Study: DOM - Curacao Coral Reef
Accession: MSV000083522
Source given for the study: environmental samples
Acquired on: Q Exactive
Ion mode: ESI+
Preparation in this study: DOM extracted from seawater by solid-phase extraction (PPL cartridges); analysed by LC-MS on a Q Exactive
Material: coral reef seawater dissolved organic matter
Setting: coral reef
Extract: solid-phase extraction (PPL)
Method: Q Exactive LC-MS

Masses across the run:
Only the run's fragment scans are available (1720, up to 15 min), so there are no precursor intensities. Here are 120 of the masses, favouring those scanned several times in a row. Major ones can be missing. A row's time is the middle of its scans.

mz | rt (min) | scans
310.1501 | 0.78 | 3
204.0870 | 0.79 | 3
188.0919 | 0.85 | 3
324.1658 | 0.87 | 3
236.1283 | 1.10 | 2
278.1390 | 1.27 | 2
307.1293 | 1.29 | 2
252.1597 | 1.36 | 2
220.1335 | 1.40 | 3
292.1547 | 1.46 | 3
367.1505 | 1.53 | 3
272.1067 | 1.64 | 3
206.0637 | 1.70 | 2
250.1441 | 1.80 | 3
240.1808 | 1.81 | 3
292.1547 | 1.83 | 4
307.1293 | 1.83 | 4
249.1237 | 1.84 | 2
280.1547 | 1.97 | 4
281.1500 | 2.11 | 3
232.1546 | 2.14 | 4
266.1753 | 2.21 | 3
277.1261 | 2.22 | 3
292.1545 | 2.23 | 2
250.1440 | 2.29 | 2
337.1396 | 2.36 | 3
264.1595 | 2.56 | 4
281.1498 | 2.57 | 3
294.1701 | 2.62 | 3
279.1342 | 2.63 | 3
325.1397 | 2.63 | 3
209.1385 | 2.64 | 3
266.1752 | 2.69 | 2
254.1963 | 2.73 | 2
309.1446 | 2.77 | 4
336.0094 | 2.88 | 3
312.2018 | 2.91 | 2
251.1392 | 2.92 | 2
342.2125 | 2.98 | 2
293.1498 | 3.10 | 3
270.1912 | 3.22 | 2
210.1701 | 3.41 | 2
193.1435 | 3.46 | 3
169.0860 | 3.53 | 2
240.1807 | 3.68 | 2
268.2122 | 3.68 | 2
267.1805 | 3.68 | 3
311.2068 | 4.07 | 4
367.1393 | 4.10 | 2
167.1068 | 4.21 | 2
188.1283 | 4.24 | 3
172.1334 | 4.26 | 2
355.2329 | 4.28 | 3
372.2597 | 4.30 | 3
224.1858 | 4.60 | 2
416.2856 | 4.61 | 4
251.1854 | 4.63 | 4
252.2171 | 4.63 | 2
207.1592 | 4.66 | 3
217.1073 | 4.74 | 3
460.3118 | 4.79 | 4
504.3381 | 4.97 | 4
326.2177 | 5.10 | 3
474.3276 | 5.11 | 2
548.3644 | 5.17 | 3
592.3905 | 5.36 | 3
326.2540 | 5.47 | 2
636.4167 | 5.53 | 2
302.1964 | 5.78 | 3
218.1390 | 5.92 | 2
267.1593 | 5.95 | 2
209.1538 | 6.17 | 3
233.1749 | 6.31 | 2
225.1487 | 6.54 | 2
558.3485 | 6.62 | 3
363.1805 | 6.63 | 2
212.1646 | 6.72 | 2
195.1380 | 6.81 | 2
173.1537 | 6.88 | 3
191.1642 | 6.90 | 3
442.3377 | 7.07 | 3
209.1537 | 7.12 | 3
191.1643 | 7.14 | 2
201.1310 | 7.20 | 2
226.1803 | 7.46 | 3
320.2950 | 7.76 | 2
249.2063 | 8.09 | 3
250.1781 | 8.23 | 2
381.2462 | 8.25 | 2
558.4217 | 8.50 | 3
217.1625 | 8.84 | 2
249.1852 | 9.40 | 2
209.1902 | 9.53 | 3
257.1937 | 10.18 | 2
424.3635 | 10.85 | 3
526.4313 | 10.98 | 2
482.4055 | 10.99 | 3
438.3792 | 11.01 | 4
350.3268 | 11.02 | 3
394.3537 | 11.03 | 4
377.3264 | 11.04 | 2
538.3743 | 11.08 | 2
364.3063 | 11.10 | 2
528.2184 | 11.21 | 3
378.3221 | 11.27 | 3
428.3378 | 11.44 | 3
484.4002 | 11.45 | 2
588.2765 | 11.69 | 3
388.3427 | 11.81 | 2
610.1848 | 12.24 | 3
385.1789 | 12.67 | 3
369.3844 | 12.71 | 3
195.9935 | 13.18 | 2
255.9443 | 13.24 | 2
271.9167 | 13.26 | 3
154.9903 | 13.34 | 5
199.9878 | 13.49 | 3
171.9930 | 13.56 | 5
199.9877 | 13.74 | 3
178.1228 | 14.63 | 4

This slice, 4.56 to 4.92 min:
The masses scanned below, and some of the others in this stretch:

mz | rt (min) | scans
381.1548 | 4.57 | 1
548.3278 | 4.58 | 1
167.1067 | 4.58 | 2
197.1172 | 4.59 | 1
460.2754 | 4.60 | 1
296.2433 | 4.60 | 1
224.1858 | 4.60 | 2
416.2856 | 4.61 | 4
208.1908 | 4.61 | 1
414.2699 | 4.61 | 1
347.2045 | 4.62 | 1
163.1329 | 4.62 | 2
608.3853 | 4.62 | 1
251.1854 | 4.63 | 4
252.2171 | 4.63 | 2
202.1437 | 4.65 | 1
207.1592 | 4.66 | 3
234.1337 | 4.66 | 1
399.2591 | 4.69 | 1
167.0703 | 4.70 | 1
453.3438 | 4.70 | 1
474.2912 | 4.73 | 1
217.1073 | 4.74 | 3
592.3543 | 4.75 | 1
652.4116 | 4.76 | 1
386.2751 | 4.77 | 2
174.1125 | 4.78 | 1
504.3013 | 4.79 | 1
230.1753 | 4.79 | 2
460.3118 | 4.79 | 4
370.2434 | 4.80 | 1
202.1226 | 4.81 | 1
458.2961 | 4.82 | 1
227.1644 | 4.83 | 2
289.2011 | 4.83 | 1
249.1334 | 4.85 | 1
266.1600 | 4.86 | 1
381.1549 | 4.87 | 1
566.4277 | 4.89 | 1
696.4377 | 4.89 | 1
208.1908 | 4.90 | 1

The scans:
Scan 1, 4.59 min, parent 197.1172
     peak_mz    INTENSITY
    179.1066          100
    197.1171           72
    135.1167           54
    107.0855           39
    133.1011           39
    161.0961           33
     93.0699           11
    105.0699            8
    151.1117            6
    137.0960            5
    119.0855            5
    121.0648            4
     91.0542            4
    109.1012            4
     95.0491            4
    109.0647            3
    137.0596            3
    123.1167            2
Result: [M+H]+, C11H16O3, CC1(C)CC(O)CC2(C)OC(=O)C=C12, Loliolide [level 2]. Belongs to Organoheterocyclic compounds / Benzofurans.
Peak formulas, by exact mass: 91.0542 C7H7+; 93.0699 C7H9+; 95.0491 C6H7O+; 105.0699 C8H9+ loss of C3H8O3; 107.0855 C8H11+ loss of C3H6O3; 109.0647 C7H9O+ loss of C4H8O2; 109.1012 C8H13+ loss of C3H4O3; 119.0855 C9H11+ loss of C2H6O3; 121.0648 C8H9O+ loss of C3H8O2; 123.1167 C9H15+ loss of C2H2O3; 133.1011 C10H13+ loss of CH2O2 + H2O; 135.1167 C10H15+ loss of CH2O3; 137.0596 C8H9O2+ loss of C3H8O; 137.0960 C9H13O+ loss of C2H4O2; 151.1117 C10H15O+ loss of CH2O2; 161.0961 C11H13O+ loss of 2 H2O; 179.1066 C11H15O2+ loss of H2O; 197.1171 precursor

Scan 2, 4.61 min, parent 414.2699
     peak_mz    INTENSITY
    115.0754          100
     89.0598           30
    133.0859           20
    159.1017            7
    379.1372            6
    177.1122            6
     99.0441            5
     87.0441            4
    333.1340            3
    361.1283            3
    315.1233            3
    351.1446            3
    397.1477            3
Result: Ion C18H40NO9+, likely [M+NH4]+ of C18H36O9; structure open. Confidence 0.95.
Chance of each structure for C18H36O9 [M+NH4]+: C=COCCOCCOCCOCCOCCOCCOCCOCCO, p=0.23; something else, p=0.77
Peak formulas, by exact mass: 87.0441 C4H7O2+; 89.0598 C4H9O2+; 99.0441 C5H7O2+; 115.0754 C6H11O2+; 133.0859 C6H13O3+; 159.1017 C8H15O3+; 177.1122 C8H17O4+

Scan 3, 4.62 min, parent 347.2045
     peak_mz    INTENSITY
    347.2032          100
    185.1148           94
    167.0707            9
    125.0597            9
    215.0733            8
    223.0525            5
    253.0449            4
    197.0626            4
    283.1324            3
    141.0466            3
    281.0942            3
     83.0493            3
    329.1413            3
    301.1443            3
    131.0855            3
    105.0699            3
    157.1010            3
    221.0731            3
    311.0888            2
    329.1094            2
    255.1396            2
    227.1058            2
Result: Ion C15H32NaO7+, likely [M+Na]+ of C15H32O7; structure open. This ion alone may not settle the call. Confidence 0.90.
Peak formulas, by exact mass: 125.0597 C7H9O2+; 167.0707 C9H11O3+; 185.1148 C8H18NaO3+; 347.2032 precursor

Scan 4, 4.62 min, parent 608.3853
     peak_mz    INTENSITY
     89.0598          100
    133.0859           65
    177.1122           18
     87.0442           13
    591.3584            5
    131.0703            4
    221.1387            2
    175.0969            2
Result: Formula C26H54O14, ion [M+NH4]+. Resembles HO-PEG13-OH (OCCOCCOCCOCCOCCOCCOCCOCCOCCOCCOCCOCCOCCO) but not peak for peak; possibly an isomer.
Peak formulas, by exact mass: 87.0442 C4H7O2+; 89.0598 C4H9O2+; 133.0859 C6H13O3+; 177.1122 C8H17O4+; 221.1387 C10H21O5+

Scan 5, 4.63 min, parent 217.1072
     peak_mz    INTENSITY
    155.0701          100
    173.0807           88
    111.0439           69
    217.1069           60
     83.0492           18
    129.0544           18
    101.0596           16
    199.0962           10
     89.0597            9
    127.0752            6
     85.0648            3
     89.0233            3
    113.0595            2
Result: The ion is C10H17O5+. Confidence 0.99.
Peak formulas, by exact mass: 83.0492 C5H7O+; 89.0597 C4H9O2+; 101.0596 C5H9O2+; 111.0439 C6H7O2+; 127.0752 C7H11O2+ loss of C3H6O3; 129.0544 C6H9O3+ loss of C4H8O2; 155.0701 C8H11O3+ loss of C2H6O2; 173.0807 C8H13O4+ loss of C2H4O; 199.0962 C10H15O4+ loss of H2O; 217.1069 precursor

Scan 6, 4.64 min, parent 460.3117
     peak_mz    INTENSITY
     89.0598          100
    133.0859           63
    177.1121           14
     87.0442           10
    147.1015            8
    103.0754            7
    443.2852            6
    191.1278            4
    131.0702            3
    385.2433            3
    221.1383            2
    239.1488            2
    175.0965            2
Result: Ion C20H46NO10+, likely [M+NH4]+ of C20H42O10; structure open. Confidence 0.98. Likely class: Organooxygen compounds.
Peak formulas, by exact mass: 87.0442 C4H7O2+; 89.0598 C4H9O2+; 103.0754 C5H11O2+; 133.0859 C6H13O3+; 147.1015 C7H15O3+; 177.1121 C8H17O4+; 443.2852 C20H43O10+ loss of NH3

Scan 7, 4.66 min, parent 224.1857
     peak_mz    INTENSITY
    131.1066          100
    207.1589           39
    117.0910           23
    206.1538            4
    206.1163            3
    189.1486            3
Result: Ion C10H26NO4+, likely [M+NH4]+ of C10H22O4; structure open. Confidence 0.98. Likely class: Organooxygen compounds.
Chance of each structure for C10H22O4 [M+NH4]+: COCC(C)OCC(C)OCC(C)O, p=0.08; 3-[3-(3-methoxypropoxy)propoxy]propan-1-ol, COCCCOCCCOCCCO, p=0.07; 1-[1-(2-methoxypropoxy)propan-2-yloxy]propan-2-ol, COC(C)COCC(C)OCC(C)O, p=0.07; 1-[2-(2-methoxypropoxy)propoxy]propan-2-ol, COC(C)COC(C)COCC(C)O, p=0.03; something else, p=0.75
Peak formulas, by exact mass: 117.0910 C6H13O2+; 131.1066 C7H15O2+; 207.1589 C10H23O4+ loss of NH3

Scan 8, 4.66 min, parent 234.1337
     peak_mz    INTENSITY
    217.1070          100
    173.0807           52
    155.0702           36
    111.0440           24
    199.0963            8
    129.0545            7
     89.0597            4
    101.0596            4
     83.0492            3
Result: The ion is C10H20NO5+. Confidence 1.00.
Peak formulas, by exact mass: 89.0597 C4H9O2+; 111.0440 C6H7O2+; 129.0545 C6H9O3+; 155.0702 C8H11O3+; 173.0807 C8H13O4+ loss of C2H7NO; 199.0963 C10H15O4+ loss of H2O + NH3; 217.1070 C10H17O5+ loss of NH3

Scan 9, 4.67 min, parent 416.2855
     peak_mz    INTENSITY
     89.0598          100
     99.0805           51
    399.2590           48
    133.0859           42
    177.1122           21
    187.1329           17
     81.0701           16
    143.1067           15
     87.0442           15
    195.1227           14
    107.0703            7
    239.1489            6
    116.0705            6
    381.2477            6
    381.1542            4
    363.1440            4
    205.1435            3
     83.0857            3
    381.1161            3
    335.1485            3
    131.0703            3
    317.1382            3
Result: Ion C18H42NO9+, likely [M+NH4]+ of C18H38O9; structure open. Confidence 0.98. Likely class: Organooxygen compounds.
Peak formulas, by exact mass: 81.0701 C6H9+; 87.0442 C4H7O2+; 89.0598 C4H9O2+; 99.0805 C6H11O+; 107.0703 C4H11O3+; 133.0859 C6H13O3+; 143.1067 C8H15O2+; 177.1122 C8H17O4+; 187.1329 C10H19O3+; 195.1227 C8H19O5+; 239.1489 C10H23O6+; 381.2477 C18H37O8+ loss of H2O + NH3; 399.2590 C18H39O9+ loss of NH3

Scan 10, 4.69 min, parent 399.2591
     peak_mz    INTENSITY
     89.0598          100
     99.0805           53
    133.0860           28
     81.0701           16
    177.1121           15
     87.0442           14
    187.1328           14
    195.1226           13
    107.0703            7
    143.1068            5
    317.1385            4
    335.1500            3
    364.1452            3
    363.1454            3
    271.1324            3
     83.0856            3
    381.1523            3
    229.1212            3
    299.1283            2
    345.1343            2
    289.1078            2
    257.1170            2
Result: Comes out with scan 9, and together they fit one molecule, C18H38O9, as [M+NH4]+ there and [M+H]+ here. So this ion is probably C18H39O9+.
Peak formulas, by exact mass: 81.0701 C6H9+; 87.0442 C4H7O2+; 89.0598 C4H9O2+; 99.0805 C6H11O+; 107.0703 C4H11O3+; 133.0860 C6H13O3+; 143.1068 C8H15O2+; 177.1121 C8H17O4+; 187.1328 C10H19O3+; 195.1226 C8H19O5+

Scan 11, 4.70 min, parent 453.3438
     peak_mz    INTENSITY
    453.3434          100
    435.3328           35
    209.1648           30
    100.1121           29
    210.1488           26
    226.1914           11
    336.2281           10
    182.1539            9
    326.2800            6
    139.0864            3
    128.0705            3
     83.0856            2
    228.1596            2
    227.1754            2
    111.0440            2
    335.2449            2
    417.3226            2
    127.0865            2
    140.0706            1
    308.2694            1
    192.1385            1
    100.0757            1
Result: The ion is C24H45N4O4+. Confidence 1.00. Likely class: Lactams.
Peak formulas, by exact mass: 83.0856 C6H11+; 100.1121 C6H14N+; 111.0440 C6H7O2+; 127.0865 C6H11N2O+; 128.0705 C6H10NO2+; 139.0864 C7H11N2O+; 140.0706 C7H10NO2+; 182.1539 C11H20NO+; 209.1648 C12H21N2O+; 210.1488 C12H20NO2+; 226.1914 C12H24N3O+; 227.1754 C12H23N2O2+; 228.1596 C12H22NO3+; 326.2800 C18H36N3O2+; 335.2449 C18H31N4O2+; 336.2281 C18H30N3O3+; 417.3226 C24H41N4O2+ loss of 2 H2O; 435.3328 C24H43N4O3+ loss of H2O; 453.3434 precursor

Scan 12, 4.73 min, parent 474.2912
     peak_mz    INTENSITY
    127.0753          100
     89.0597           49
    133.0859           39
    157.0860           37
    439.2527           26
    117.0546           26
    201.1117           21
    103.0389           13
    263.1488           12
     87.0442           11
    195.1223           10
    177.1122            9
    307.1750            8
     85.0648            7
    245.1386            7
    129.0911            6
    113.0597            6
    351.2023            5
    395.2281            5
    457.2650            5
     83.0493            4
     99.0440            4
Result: Ion C20H44NO11+, likely [M+NH4]+ of C20H40O11; structure open. Confidence 0.97.
Peak formulas, by exact mass: 83.0493 C5H7O+; 85.0648 C5H9O+; 87.0442 C4H7O2+; 89.0597 C4H9O2+; 99.0440 C5H7O2+; 103.0389 C4H7O3+; 113.0597 C6H9O2+; 117.0546 C5H9O3+; 127.0753 C7H11O2+; 129.0911 C7H13O2+; 133.0859 C6H13O3+; 157.0860 C8H13O3+; 177.1122 C8H17O4+; 195.1223 C8H19O5+; 201.1117 C10H17O4+; 245.1386 C12H21O5+; 395.2281 C18H35O9+; 439.2527 C20H39O10+ loss of H2O + NH3; 457.2650 C20H41O11+ loss of NH3

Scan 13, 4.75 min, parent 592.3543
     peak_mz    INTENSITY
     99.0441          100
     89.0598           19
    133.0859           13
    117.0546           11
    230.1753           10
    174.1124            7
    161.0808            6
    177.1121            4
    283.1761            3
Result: Ion C25H54NO14+, likely [M+NH4]+ of C25H50O14; structure open. Confidence 0.97. Likely class: Carboxylic acids and derivatives.
Chance of each structure for C25H50O14 [M+NH4]+: O=C(O)CCOCCOCCOCCOCCOCCOCCOCCOCCOCCOCCOCCO, p=0.09; COC(=O)COCCOCCOCCOCCOCCOCCOCCOCCOCCOCCOCCO, p=0.04; O=C(CCOCCOCCOCCOCCOCCOCCO)OCCOCCOCCOCCOCCO (in silico), p=0.03; something else, p=0.84
Peak formulas, by exact mass: 89.0598 C4H9O2+; 99.0441 C5H7O2+; 117.0546 C5H9O3+; 133.0859 C6H13O3+; 161.0808 C7H13O4+; 174.1124 C8H16NO3+; 177.1121 C8H17O4+; 230.1753 C12H24NO3+

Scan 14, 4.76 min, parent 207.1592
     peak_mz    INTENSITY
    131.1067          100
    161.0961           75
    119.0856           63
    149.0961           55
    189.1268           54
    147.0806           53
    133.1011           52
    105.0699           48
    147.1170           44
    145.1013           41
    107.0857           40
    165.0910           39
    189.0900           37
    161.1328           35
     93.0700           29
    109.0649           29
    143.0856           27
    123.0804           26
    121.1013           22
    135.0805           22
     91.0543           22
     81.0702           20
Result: Elutes with scan 7, and the two masses fit one molecule, C10H22O4, as [M+NH4]+ there and [M+H]+ here. The ion is then C10H23O4+.

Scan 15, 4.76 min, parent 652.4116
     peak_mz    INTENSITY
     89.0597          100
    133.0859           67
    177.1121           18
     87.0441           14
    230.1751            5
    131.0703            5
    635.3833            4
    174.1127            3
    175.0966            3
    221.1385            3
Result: Tentative: HO-PEG14-OH (C28H58O15, [M+NH4]+), C(COCCOCCOCCOCCOCCOCCOCCOCCO)OCCOCCOCCOCCOCCO, or a close isomer.
Peak formulas, by exact mass: 87.0441 C4H7O2+; 89.0597 C4H9O2+; 131.0703 C6H11O3+; 133.0859 C6H13O3+; 175.0966 C8H15O4+; 177.1121 C8H17O4+; 221.1385 C10H21O5+

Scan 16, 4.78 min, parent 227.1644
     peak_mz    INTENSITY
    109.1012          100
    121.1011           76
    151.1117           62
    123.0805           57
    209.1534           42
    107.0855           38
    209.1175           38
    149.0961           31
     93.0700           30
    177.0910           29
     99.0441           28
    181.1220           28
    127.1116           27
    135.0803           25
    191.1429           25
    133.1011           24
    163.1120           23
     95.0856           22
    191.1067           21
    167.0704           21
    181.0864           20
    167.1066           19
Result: Ion C13H23O3+, likely [M+H]+ of C13H22O3; structure open. Confidence 0.86.
Chance of each structure for C13H22O3 [M+H]+: 6,6-dimethyl-2,5,10-undecanetrione, CC(=O)CCCC(C)(C)C(=O)CCC(C)=O, p=0.19; something else, p=0.81
Peak formulas, by exact mass: 93.0700 C7H9+; 95.0856 C7H11+; 99.0441 C5H7O2+; 107.0855 C8H11+; 109.1012 C8H13+; 121.1011 C9H13+; 123.0805 C8H11O+; 127.1116 C8H15O+; 133.1011 C10H13+; 149.0961 C10H13O+; 151.1117 C10H15O+ loss of C3H8O2; 163.1120 C11H15O+; 167.1066 C10H15O2+ loss of C3H8O; 181.1220 C11H17O2+ loss of C2H6O; 191.1429 C13H19O+ loss of 2 H2O; 209.1534 C13H21O2+ loss of H2O

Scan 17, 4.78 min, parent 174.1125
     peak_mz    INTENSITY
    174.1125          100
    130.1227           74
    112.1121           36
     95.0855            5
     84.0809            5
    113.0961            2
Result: The ion is C8H16NO3+. May be an in-source fragment. Confidence 1.00.
Peak formulas, by exact mass: 84.0809 C5H10N+ loss of C3H6O3; 95.0855 C7H11+ loss of CH5NO3; 112.1121 C7H14N+ loss of CH2O3; 130.1227 C7H16NO+ loss of CO2; 174.1125 precursor

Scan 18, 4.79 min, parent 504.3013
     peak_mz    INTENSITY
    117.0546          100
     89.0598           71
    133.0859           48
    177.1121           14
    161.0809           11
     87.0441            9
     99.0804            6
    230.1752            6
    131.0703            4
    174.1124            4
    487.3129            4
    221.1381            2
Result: [M+NH4]+ of C21H42O12, probably COC(=O)COCCOCCOCCOCCOCCOCCOCCOCCOCCO. Confidence 0.77. Likely class: Carboxylic acids and derivatives.
Chance of each structure for C21H42O12 [M+NH4]+: COC(=O)COCCOCCOCCOCCOCCOCCOCCOCCOCCO, p=0.77; something else, p=0.23
Peak formulas, by exact mass: 87.0441 C4H7O2+; 89.0598 C4H9O2+ (piece *CCOCCO); 99.0804 C6H11O+; 117.0546 C5H9O3+; 133.0859 C6H13O3+ (piece *CCOCCOCCO); 161.0809 C7H13O4+; 177.1121 C8H17O4+ (piece *CCOCCOCCOCCO); 230.1752 C12H24NO3+

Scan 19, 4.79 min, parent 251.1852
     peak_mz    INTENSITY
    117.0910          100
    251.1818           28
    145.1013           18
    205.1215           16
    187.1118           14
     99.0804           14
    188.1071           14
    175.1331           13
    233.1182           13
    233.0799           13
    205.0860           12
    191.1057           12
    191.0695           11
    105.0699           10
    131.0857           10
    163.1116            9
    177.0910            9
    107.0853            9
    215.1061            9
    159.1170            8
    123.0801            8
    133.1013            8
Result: Ion C12H27O5+, likely [M+H]+ of C12H26O5; structure open. Confidence 0.98. Likely class: Organooxygen compounds.
Peak formulas, by exact mass: 99.0804 C6H11O+; 105.0699 C8H9+; 107.0853 C8H11+; 117.0910 C6H13O2+; 123.0801 C8H11O+; 131.0857 C10H11+; 133.1013 C10H13+; 163.1116 C11H15O+; 175.1331 C9H19O3+ loss of C3H8O2

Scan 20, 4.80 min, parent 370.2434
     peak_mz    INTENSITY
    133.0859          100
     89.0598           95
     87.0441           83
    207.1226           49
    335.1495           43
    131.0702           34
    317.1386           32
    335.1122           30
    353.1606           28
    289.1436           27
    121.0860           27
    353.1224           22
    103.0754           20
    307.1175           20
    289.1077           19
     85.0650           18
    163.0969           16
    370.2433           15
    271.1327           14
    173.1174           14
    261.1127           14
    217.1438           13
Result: Ion C16H36NO8+, likely [M+NH4]+ of C16H32O8; structure open. Confidence 0.95.
Peak formulas, by exact mass: 85.0650 C5H9O+; 87.0441 C4H7O2+; 89.0598 C4H9O2+; 103.0754 C5H11O2+; 121.0860 C5H13O3+; 131.0702 C6H11O3+; 133.0859 C6H13O3+; 163.0969 C7H15O4+; 173.1174 C9H17O3+; 207.1226 C9H19O5+; 370.2433 precursor

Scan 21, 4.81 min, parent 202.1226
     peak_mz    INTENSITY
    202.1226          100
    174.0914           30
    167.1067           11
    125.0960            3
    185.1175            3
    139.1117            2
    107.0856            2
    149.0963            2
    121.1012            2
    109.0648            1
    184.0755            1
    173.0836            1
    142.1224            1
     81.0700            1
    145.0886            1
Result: The ion is C13H16NO+. Confidence 0.96.
Chance of each structure: 6-ethoxy-2,4-dimethylquinoline, CCOc1ccc2nc(C)cc(C)c2c1 as [M+H]+, p=0.34; 6-ethoxy-1,2-dimethylquinolin-1-ium, CCOc1ccc2c(ccc(C)[n+]2C)c1 as [M]+, p=0.04; something else, p=0.62
Peak formulas, by exact mass: 107.0856 C8H11+ loss of C5H5NO; 121.1012 C9H13+ loss of C4H3NO; 125.0960 C8H13O+ loss of C5H3N; 149.0963 C10H13O+ loss of C3H3N; 174.0914 C11H12NO+ loss of C2H4; 202.1226 precursor

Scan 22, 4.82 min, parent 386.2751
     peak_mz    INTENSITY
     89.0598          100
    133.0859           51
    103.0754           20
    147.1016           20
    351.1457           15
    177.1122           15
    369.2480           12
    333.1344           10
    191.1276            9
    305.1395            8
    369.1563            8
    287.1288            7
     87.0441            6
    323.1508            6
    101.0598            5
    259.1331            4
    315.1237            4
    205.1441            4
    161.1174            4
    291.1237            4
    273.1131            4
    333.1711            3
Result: Ion C17H40NO8+, likely [M+NH4]+ of C17H36O8; structure open. Confidence 0.91. Likely class: Organooxygen compounds.
Peak formulas, by exact mass: 87.0441 C4H7O2+; 89.0598 C4H9O2+; 101.0598 C5H9O2+; 103.0754 C5H11O2+; 133.0859 C6H13O3+; 147.1016 C7H15O3+; 177.1122 C8H17O4+; 191.1276 C9H19O4+; 369.2480 C17H37O8+ loss of NH3

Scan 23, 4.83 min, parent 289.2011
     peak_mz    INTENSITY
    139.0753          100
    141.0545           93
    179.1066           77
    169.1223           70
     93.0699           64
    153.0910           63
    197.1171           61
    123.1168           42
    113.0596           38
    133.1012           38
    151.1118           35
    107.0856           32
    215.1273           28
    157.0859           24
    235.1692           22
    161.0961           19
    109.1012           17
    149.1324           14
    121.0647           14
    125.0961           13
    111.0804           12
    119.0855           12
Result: The ion is C15H29O5+. Confidence 0.94.
Peak formulas, by exact mass: 93.0699 C7H9+; 107.0856 C8H11+; 109.1012 C8H13+; 111.0804 C7H11O+; 113.0596 C6H9O2+; 119.0855 C9H11+; 121.0647 C8H9O+; 123.1168 C9H15+; 125.0961 C8H13O+; 133.1012 C10H13+; 139.0753 C8H11O2+; 141.0545 C7H9O3+; 149.1324 C11H17+; 151.1118 C10H15O+; 153.0910 C9H13O2+; 157.0859 C8H13O3+; 169.1223 C10H17O2+; 215.1273 C11H19O4+ loss of C4H10O; 235.1692 C15H23O2+ loss of 3 H2O

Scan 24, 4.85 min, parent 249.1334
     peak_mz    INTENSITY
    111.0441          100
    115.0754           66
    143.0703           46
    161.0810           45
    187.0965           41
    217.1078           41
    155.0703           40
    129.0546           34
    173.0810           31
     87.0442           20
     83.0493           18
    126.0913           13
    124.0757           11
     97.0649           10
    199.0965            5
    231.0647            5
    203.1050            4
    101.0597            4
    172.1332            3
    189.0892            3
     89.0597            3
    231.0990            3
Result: Ion C11H21O6+, likely [M+H]+ of C11H20O6; structure open. Confidence 0.98.
Chance of each structure for C11H20O6 [M+H]+: 6-O-[2-(2-hydroxyethoxy)ethyl] 1-O-methyl hexanedioate, COC(=O)CCCCC(=O)OCCOCCO (in silico), p=0.13; O=C(O)CCCCCC(=O)OCCOCCO (in silico), p=0.04; something else, p=0.83
Peak formulas, by exact mass: 83.0493 C5H7O+; 87.0442 C4H7O2+; 97.0649 C6H9O+; 101.0597 C5H9O2+; 111.0441 C6H7O2+; 115.0754 C6H11O2+; 129.0546 C6H9O3+; 143.0703 C7H11O3+; 155.0703 C8H11O3+; 161.0810 C7H13O4+ loss of C4H8O2; 173.0810 C8H13O4+ loss of C3H8O2; 187.0965 C9H15O4+ loss of C2H6O2; 199.0965 C10H15O4+; 217.1078 C10H17O5+ loss of CH4O

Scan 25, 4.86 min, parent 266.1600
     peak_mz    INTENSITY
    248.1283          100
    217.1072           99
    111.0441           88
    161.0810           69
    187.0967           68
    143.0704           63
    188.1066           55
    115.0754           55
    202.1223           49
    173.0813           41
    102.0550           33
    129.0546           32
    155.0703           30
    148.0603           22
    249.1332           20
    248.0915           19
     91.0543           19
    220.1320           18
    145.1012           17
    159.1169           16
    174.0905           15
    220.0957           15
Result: Appears at about the same time as scan 24, and together they fit one molecule, C11H20O6, as [M+H]+ there and [M+NH4]+ here. So this ion is probably C11H24NO6+.
Peak formulas, by exact mass: 91.0543 C7H7+; 111.0441 C6H7O2+; 115.0754 C6H11O2+; 129.0546 C6H9O3+; 143.0704 C7H11O3+; 155.0703 C8H11O3+; 161.0810 C7H13O4+; 173.0813 C8H13O4+; 187.0967 C9H15O4+; 217.1072 C10H17O5+

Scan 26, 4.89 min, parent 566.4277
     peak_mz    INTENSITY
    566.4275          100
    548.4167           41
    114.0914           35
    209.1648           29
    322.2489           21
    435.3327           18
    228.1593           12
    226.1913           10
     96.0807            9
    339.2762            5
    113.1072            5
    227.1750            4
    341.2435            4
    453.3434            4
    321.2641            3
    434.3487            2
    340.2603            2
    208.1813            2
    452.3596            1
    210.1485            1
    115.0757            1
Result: [M+H]+ of C30H55N5O5; best candidate, uncertain: O=C1CCCCCNC(=O)CCCCCNC(=O)CCCCCNC(=O)CCCCCNC(=O)CCCCCN1. Confidence 0.58.
Chance of each structure for C30H55N5O5 [M+H]+: O=C1CCCCCNC(=O)CCCCCNC(=O)CCCCCNC(=O)CCCCCNC(=O)CCCCCN1, p=0.58; something else, p=0.42
Peak formulas, by exact mass: 96.0807 C6H10N+; 113.1072 C6H13N2+; 114.0914 C6H12NO+; 208.1813 C12H22N3+; 209.1648 C12H21N2O+; 226.1913 C12H24N3O+; 227.1750 C12H23N2O2+; 228.1593 C12H22NO3+; 322.2489 C18H32N3O2+; 339.2762 C18H35N4O2+; 340.2603 C18H34N3O3+; 341.2435 C18H33N2O4+; 434.3487 C24H44N5O2+; 435.3327 C24H43N4O3+; 453.3434 C24H45N4O4+; 548.4167 C30H54N5O4+ loss of H2O; 566.4275 precursor

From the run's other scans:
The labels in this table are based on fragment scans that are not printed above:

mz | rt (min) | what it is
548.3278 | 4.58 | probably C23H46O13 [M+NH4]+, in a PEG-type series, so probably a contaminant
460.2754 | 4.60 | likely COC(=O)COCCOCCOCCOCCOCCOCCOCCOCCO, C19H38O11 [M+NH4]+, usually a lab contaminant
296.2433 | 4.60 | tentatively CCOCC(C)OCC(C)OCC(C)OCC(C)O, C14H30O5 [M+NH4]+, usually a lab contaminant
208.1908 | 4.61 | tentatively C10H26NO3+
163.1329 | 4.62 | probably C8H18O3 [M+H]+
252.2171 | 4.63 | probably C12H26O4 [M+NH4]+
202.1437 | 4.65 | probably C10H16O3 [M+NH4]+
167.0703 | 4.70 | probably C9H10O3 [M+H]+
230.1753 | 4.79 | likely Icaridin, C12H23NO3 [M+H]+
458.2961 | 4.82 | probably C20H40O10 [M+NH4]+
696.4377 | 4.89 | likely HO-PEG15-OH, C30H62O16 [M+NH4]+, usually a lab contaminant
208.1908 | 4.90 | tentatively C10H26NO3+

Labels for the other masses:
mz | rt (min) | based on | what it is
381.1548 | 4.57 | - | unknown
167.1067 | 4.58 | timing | probably [M+H-H2O]+ of the molecule that gives 202.1437 (C10H16O3)
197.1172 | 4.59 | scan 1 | putatively Loliolide, C11H16O3 [M+H]+
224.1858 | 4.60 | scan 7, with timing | probably [M+NH4]+ of the molecule that gives 207.1592 (C10H22O4)
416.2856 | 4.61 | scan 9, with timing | probably [M+NH4]+ of the molecule that gives 399.2591 (C18H38O9), in a PEG-type series, so probably a contaminant
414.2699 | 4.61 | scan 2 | probably C18H36O9 [M+NH4]+
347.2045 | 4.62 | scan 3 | probably C15H32O7 [M+Na]+
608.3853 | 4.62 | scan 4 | tentatively HO-PEG13-OH or an isomer, C26H54O14 [M+NH4]+, usually a lab contaminant
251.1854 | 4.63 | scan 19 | probably C12H26O5 [M+H]+
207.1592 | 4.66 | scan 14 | probably C10H22O4 [M+H]+
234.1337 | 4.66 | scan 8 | C10H20NO5+
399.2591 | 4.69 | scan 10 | probably C18H38O9 [M+H]+, in a PEG-type series, so probably a contaminant
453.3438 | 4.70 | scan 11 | C24H45N4O4+
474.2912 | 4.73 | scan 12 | probably C20H40O11 [M+NH4]+, in a PEG-type series, so probably a contaminant
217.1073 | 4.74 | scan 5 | C10H17O5+
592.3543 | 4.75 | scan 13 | probably C25H50O14 [M+NH4]+, in a PEG-type series, so probably a contaminant
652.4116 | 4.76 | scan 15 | tentatively HO-PEG14-OH or an isomer, C28H58O15 [M+NH4]+, usually a lab contaminant
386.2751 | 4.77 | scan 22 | probably C17H36O8 [M+NH4]+, in a PEG-type series, so probably a contaminant
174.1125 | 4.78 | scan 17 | C8H16NO3+
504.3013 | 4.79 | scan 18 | likely COC(=O)COCCOCCOCCOCCOCCOCCOCCOCCOCCO, C21H42O12 [M+NH4]+, usually a lab contaminant
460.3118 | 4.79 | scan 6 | probably C20H42O10 [M+NH4]+, in a PEG-type series, so probably a contaminant
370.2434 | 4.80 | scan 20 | probably C16H32O8 [M+NH4]+
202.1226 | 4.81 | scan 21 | C13H16NO+
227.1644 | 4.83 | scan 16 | probably C13H22O3 [M+H]+
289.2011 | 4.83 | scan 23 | C15H29O5+
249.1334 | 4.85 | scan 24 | probably C11H20O6 [M+H]+
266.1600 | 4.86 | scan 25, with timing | probably [M+NH4]+ of the molecule that gives 249.1334 (C11H20O6)
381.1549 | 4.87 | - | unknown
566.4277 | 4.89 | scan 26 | tentatively O=C1CCCCCNC(=O)CCCCCNC(=O)CCCCCNC(=O)CCCCCNC(=O)CCCCCN1, C30H55N5O5 [M+H]+, usually a lab contaminant

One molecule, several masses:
- At 4.65 min, 2 masses probably come from one molecule, C10H16O3: 202.1437 [M+NH4]+ and 167.1067 [M+H-H2O]+.
- At 4.66 min, 2 masses probably come from one molecule, C10H22O4: 207.1592 [M+H]+ and 224.1858 [M+NH4]+.
- At 4.69 min, 2 masses probably come from one molecule, C18H38O9, in a PEG-type series, so probably a contaminant: 399.2591 [M+H]+ and 416.2856 [M+NH4]+.
- At 4.85 min, 2 masses probably come from one molecule, C11H20O6: 249.1334 [M+H]+ and 266.1600 [M+NH4]+.